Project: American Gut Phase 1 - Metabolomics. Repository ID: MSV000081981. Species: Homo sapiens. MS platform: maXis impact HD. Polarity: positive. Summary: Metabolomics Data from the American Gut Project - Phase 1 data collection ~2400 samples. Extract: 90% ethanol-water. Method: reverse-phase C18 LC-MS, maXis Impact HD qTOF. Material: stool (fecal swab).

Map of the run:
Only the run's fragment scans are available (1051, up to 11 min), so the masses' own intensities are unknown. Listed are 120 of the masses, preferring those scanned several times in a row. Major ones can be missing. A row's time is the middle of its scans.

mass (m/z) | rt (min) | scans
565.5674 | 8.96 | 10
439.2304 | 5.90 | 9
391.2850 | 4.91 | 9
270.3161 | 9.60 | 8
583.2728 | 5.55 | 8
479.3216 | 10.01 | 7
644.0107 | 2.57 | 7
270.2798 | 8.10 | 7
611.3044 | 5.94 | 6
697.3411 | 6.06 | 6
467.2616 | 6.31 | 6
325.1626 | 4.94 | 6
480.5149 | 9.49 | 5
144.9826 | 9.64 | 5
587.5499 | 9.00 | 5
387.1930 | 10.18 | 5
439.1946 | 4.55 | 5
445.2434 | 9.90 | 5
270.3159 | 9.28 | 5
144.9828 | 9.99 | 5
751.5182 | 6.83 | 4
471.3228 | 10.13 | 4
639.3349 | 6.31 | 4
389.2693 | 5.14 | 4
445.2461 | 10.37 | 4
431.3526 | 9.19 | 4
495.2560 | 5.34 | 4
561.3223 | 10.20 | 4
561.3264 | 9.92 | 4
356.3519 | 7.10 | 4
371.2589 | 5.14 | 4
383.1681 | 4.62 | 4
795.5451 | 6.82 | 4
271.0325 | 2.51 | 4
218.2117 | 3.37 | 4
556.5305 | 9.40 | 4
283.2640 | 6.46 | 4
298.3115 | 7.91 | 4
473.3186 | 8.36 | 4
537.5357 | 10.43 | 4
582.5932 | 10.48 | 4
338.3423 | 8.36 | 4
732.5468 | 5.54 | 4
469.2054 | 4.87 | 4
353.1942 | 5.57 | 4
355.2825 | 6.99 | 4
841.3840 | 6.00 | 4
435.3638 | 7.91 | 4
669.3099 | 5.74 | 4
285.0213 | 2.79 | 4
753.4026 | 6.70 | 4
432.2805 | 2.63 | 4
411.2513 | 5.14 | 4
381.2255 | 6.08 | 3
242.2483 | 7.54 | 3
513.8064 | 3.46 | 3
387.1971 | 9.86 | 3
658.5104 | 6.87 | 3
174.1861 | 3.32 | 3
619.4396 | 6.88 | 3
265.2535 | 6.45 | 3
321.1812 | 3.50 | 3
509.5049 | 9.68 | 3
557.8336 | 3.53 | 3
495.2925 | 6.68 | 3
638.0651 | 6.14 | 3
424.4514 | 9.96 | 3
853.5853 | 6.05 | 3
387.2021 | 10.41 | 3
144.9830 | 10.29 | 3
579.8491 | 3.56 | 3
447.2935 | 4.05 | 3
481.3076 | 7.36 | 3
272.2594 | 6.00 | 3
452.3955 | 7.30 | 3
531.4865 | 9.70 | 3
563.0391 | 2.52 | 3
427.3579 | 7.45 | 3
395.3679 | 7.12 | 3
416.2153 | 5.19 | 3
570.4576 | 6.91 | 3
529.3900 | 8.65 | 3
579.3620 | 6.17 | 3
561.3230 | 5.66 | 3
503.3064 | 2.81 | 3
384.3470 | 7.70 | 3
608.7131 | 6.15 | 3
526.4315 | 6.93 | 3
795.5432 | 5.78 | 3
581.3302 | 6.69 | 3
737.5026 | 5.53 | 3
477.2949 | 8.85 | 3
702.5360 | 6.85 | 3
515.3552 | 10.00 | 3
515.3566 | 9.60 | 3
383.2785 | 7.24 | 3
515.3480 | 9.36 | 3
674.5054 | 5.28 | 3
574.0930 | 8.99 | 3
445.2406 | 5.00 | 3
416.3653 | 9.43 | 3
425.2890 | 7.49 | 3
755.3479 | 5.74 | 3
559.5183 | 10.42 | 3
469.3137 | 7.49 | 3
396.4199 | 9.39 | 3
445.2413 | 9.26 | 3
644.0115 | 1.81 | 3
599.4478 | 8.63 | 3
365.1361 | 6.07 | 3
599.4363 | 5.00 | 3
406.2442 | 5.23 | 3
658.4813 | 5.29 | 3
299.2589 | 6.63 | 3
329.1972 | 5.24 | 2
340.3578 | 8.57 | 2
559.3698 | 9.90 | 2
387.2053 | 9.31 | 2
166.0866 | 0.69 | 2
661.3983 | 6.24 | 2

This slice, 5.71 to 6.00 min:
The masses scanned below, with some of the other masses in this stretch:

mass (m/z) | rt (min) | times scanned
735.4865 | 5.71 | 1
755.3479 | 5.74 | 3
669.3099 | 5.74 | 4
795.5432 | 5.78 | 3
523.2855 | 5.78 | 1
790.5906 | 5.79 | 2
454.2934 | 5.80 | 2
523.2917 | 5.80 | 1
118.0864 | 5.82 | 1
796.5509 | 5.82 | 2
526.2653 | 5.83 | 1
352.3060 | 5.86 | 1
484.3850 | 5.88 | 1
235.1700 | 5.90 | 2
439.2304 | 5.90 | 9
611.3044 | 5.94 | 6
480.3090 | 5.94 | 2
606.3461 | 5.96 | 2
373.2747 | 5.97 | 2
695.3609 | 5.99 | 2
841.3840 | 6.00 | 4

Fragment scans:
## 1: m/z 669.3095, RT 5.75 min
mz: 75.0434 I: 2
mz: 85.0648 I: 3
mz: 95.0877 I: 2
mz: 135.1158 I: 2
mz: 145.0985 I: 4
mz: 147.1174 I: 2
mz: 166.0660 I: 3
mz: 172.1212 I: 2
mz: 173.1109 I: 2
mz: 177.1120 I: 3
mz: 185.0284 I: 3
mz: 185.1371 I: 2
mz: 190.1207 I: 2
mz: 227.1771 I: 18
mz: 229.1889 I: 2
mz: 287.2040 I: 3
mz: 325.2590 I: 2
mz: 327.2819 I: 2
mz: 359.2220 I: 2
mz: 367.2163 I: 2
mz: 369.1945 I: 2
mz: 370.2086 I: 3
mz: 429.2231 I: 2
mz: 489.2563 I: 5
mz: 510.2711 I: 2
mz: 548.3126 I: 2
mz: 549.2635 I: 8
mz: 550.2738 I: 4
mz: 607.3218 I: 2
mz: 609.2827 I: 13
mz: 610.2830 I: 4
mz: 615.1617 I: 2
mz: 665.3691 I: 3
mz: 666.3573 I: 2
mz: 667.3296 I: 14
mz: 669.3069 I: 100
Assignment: Ion formula probably C31H50NaO14+. A better scan would help confirm this.

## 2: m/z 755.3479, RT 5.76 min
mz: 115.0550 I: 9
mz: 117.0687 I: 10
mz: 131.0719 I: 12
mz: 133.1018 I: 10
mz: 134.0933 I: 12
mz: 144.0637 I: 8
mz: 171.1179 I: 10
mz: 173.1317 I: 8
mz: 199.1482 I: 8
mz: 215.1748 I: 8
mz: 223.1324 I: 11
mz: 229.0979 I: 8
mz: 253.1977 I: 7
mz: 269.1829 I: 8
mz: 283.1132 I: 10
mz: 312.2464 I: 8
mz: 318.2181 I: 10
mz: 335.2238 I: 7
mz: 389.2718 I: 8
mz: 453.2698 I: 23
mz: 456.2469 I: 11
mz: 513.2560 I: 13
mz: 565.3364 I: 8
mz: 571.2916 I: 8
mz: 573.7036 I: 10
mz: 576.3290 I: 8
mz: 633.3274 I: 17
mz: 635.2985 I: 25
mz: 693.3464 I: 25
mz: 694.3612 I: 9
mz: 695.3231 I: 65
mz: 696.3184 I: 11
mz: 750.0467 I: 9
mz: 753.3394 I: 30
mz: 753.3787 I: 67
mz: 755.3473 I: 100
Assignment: Ion formula probably C35H56NaO16+. This ion alone may not settle the call.
Peak formulas, by exact mass:
m/z 755.3473 C35H56NaO16+ (precursor)
m/z 695.3231 C33H52NaO14+ (C2H4O2 lost)
m/z 693.3464 C34H54NaO13+ (CH2O3 lost)
m/z 633.3274 C34H49O11+
m/z 513.2560 C22H41O13+
m/z 456.2469 C25H37NaO6+•
m/z 453.2698 C21H41O10+
m/z 318.2181 C20H30O3+•
m/z 283.1132 C12H20NaO6+
m/z 223.1324 C13H19O3+
m/z 199.1482 C15H19+
m/z 173.1317 C13H17+
m/z 133.1018 C10H13+
m/z 117.0687 C9H9+
m/z 115.0550 C9H7+

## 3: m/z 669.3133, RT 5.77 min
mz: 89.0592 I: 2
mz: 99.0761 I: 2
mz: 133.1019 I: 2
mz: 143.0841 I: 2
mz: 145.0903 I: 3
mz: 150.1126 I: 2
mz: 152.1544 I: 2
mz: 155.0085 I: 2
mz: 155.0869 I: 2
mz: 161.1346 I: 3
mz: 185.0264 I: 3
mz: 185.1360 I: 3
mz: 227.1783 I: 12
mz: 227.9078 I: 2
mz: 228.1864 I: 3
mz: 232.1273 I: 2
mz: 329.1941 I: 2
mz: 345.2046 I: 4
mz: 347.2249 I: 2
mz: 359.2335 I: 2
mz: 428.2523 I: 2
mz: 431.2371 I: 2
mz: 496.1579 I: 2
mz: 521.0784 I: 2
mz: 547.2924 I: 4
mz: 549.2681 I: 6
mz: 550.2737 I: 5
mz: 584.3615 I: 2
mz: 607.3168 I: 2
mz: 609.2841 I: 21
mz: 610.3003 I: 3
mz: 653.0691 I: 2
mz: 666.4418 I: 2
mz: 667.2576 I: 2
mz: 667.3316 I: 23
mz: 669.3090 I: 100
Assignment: Ion formula probably C31H50NaO14+. A better scan would help confirm this.
Peak formulas, by exact mass:
m/z 669.3090 C31H50NaO14+ (precursor)
m/z 610.3003 C31H46O12+•
m/z 609.2841 C29H46NaO12+ (C2H4O2 lost)
m/z 431.2371 C23H36NaO6+
m/z 228.1864 C17H24+•
m/z 227.1783 C17H23+
m/z 133.1019 C10H13+
m/z 89.0592 C4H9O2+

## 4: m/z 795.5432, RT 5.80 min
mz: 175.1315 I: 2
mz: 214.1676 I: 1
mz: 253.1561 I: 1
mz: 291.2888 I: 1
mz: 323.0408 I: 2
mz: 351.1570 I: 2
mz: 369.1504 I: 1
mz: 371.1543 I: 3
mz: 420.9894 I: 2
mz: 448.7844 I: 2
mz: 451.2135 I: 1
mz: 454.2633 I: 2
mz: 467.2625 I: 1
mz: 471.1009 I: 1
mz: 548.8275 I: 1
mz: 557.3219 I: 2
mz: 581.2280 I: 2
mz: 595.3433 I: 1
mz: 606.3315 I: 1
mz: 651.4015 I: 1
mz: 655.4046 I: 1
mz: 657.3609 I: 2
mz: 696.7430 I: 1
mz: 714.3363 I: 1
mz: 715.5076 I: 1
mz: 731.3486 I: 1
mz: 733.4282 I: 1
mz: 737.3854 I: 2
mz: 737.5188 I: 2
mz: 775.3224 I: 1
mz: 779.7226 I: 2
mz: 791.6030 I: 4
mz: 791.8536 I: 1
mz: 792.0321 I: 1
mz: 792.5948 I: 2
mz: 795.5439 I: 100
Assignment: Ion formula probably C39H80NaO14+. This ion alone may not settle the call.

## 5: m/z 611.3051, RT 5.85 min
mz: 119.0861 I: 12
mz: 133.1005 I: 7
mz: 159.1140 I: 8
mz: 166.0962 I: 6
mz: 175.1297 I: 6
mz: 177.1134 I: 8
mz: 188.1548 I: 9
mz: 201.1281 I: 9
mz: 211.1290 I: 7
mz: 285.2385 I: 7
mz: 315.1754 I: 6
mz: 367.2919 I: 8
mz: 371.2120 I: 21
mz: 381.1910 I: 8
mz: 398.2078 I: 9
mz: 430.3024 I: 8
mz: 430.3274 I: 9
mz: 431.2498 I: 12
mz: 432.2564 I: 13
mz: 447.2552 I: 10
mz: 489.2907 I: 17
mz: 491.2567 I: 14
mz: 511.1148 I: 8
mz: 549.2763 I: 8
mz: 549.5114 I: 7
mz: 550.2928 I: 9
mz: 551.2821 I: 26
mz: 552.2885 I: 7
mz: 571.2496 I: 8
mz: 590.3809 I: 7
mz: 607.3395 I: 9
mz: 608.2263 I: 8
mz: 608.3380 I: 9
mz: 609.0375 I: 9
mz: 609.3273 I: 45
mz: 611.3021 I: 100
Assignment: Ion formula probably C29H48NaO12+. A better scan would help confirm this.

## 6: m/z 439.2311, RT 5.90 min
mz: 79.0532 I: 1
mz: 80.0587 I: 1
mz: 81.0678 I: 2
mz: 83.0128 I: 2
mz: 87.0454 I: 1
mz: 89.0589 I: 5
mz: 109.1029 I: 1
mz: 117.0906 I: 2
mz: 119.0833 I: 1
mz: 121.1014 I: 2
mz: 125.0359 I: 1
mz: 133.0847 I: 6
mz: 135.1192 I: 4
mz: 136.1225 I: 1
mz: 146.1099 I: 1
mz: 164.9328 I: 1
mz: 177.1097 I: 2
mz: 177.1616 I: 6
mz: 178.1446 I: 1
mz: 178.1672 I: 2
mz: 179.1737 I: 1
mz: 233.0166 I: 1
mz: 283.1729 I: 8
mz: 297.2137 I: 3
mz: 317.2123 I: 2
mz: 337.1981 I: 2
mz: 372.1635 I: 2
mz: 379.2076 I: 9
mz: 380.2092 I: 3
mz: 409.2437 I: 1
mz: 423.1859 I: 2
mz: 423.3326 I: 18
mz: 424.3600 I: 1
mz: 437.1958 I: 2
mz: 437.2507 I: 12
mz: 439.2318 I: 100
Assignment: C21H36NaO8+; most likely C21H36O8 as [M+Na]+. No structure assigned.

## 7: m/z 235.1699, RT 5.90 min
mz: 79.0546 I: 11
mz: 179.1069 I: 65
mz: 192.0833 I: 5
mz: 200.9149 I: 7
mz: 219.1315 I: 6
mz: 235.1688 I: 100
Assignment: C15H23O2+; most likely C15H22O2 as [M+H]+. No structure assigned.
Peak formulas, by exact mass:
m/z 235.1688 C15H23O2+ (precursor)
m/z 179.1069 C11H15O2+ (C4H8 lost)
m/z 79.0546 C6H7+
Ranked candidates for C15H22O2 [M+H]+:
butan-2-yl 4-tert-butylbenzoate, CCC(C)OC(=O)c1ccc(C(C)(C)C)cc1, p=0.14
butan-2-yl 4-butylbenzoate, CCCCc1ccc(C(=O)OC(C)CC)cc1, p=0.06
butyl 4-(2-methylpropyl)benzoate, CCCCOC(=O)c1ccc(CC(C)C)cc1, p=0.03
not listed, p=0.77

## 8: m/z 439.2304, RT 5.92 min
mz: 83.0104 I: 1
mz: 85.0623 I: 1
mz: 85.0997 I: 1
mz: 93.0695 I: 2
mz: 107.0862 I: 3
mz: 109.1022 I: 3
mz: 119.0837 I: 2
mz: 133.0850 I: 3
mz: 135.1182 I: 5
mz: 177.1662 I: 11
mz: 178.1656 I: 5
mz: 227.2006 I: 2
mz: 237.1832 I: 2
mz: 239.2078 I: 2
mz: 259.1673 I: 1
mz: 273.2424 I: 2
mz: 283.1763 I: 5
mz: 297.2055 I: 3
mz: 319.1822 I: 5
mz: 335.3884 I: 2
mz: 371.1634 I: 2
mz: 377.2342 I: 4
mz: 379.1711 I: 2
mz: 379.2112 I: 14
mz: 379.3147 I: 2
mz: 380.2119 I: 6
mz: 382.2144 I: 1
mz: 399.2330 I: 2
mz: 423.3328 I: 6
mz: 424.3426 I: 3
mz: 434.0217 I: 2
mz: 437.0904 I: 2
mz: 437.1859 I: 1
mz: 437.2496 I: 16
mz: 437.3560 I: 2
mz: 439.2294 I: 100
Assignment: Ion formula probably C21H36NaO8+.

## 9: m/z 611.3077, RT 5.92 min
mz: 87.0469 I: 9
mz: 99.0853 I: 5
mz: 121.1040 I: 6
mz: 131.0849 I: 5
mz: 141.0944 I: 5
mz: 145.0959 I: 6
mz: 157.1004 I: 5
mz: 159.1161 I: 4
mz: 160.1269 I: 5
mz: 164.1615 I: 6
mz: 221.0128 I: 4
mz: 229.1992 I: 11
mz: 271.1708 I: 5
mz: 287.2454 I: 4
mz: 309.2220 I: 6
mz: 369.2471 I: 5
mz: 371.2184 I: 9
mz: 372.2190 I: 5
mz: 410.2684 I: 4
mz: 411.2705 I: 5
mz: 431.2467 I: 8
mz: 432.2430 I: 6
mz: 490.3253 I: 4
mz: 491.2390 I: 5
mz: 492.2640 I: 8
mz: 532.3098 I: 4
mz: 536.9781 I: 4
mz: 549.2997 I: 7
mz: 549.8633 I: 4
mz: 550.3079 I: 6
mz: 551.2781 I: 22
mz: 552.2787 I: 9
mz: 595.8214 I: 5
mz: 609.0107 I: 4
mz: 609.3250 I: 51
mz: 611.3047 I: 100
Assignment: Ion formula probably C29H48NaO12+. A better scan would help confirm this.

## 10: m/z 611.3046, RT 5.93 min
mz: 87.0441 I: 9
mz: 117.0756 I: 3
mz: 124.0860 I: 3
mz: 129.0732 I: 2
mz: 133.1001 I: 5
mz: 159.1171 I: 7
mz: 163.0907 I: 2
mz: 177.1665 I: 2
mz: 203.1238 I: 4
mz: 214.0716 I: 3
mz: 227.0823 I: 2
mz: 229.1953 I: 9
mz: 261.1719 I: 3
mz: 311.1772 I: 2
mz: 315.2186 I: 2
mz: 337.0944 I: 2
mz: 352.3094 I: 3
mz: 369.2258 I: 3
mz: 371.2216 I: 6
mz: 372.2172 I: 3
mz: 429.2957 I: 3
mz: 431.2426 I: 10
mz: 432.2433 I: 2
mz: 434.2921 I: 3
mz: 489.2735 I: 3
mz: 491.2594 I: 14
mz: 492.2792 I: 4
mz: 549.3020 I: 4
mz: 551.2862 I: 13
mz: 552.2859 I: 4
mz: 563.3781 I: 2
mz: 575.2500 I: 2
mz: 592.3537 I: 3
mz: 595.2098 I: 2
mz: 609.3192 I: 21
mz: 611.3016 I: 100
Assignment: Ion formula probably C29H48NaO12+. A better scan would help confirm this.

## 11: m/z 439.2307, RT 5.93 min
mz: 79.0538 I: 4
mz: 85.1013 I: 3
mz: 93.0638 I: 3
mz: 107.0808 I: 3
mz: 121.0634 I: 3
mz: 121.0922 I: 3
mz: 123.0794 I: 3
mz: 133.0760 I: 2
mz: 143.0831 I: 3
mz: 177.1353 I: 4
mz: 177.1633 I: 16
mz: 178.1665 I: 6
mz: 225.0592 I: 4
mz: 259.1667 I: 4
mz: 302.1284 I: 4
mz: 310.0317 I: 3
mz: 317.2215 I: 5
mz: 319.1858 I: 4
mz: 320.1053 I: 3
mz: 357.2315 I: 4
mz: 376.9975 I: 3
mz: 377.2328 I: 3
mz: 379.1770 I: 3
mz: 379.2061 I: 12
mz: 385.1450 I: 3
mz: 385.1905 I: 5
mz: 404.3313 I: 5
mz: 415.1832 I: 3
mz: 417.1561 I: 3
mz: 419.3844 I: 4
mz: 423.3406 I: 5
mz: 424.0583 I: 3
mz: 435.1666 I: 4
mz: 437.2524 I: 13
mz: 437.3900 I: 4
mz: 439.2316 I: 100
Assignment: Ion formula probably C21H36NaO8+.

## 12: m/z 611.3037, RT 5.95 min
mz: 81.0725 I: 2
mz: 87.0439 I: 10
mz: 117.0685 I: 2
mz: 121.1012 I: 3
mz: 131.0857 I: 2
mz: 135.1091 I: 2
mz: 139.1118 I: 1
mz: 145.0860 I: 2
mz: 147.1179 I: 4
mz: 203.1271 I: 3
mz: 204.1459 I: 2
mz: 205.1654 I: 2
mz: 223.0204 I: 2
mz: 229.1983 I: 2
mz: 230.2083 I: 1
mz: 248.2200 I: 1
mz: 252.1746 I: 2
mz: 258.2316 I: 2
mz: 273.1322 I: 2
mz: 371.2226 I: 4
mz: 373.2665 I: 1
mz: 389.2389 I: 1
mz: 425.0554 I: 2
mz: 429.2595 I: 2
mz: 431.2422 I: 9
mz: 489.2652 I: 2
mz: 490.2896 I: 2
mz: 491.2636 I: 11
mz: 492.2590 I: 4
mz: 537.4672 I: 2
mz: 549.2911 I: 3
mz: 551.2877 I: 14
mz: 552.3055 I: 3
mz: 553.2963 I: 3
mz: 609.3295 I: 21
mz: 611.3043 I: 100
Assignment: Ion formula probably C29H48NaO12+. A better scan would help confirm this.

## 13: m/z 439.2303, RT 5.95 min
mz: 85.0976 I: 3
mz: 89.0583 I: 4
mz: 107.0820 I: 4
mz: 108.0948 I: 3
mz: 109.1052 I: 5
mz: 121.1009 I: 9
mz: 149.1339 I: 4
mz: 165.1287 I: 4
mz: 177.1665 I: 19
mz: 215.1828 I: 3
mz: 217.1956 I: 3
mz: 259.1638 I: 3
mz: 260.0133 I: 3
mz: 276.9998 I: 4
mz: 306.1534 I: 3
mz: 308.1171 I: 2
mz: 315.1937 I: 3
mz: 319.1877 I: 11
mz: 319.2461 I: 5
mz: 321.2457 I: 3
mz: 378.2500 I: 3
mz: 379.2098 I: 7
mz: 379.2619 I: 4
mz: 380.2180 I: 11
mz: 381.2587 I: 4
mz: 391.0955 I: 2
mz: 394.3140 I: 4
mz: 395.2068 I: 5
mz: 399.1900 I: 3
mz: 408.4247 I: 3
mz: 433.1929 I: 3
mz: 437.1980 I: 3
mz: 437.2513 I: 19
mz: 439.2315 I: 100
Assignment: Ion formula probably C21H36NaO8+. A better scan would help confirm this.

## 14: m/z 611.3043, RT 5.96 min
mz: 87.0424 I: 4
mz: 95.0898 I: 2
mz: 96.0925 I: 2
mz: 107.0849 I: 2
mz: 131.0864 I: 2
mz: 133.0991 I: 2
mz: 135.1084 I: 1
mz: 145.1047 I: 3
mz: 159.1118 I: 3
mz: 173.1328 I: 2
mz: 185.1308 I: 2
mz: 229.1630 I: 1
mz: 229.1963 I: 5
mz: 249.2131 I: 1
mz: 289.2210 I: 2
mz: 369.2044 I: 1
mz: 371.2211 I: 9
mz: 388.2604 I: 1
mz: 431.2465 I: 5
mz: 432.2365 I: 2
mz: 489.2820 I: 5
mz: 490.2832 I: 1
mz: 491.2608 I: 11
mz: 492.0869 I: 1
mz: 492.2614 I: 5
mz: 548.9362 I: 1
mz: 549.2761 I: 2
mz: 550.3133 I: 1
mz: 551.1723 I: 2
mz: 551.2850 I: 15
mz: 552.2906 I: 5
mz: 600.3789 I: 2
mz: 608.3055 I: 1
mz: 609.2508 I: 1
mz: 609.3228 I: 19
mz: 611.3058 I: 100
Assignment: Ion formula probably C29H48NaO12+. A better scan would help confirm this.

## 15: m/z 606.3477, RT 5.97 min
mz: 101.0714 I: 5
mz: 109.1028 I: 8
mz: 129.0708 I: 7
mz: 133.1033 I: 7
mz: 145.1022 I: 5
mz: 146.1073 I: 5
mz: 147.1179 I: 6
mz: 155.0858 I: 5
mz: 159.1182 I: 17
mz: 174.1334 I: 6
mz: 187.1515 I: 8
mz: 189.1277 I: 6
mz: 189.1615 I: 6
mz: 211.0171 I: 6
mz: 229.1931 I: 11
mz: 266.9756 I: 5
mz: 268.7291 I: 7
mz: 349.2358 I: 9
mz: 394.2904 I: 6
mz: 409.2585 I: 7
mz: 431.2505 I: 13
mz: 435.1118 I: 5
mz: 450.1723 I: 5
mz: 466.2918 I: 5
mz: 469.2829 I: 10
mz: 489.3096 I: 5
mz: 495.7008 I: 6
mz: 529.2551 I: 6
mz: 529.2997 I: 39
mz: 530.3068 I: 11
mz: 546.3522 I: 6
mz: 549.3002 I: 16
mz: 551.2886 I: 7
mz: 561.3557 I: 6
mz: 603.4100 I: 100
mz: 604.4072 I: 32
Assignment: Ion formula probably C29H52NO12+. A better scan would help confirm this. Much of the strong signal is not assigned to this ion.

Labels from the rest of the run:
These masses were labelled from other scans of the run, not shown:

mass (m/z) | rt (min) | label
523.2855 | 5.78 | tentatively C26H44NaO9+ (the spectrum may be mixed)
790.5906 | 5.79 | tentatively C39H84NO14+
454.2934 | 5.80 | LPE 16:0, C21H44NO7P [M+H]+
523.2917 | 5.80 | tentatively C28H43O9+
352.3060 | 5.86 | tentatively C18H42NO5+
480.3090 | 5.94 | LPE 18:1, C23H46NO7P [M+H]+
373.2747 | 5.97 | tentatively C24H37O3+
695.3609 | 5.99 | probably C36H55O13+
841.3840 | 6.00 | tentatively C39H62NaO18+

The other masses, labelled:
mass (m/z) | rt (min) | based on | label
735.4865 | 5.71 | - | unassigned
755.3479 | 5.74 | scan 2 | tentatively C35H56NaO16+
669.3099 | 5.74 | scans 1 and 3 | tentatively C31H50NaO14+
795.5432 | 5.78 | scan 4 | tentatively C39H80NaO14+
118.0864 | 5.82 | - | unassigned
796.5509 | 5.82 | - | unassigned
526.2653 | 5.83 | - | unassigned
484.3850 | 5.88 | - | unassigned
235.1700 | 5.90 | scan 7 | probably C15H22O2 [M+H]+
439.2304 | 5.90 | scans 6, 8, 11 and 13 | probably C21H36O8 [M+Na]+
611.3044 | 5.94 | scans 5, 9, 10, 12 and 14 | tentatively C29H48NaO12+
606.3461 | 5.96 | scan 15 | tentatively C29H52NO12+ (the spectrum may be mixed)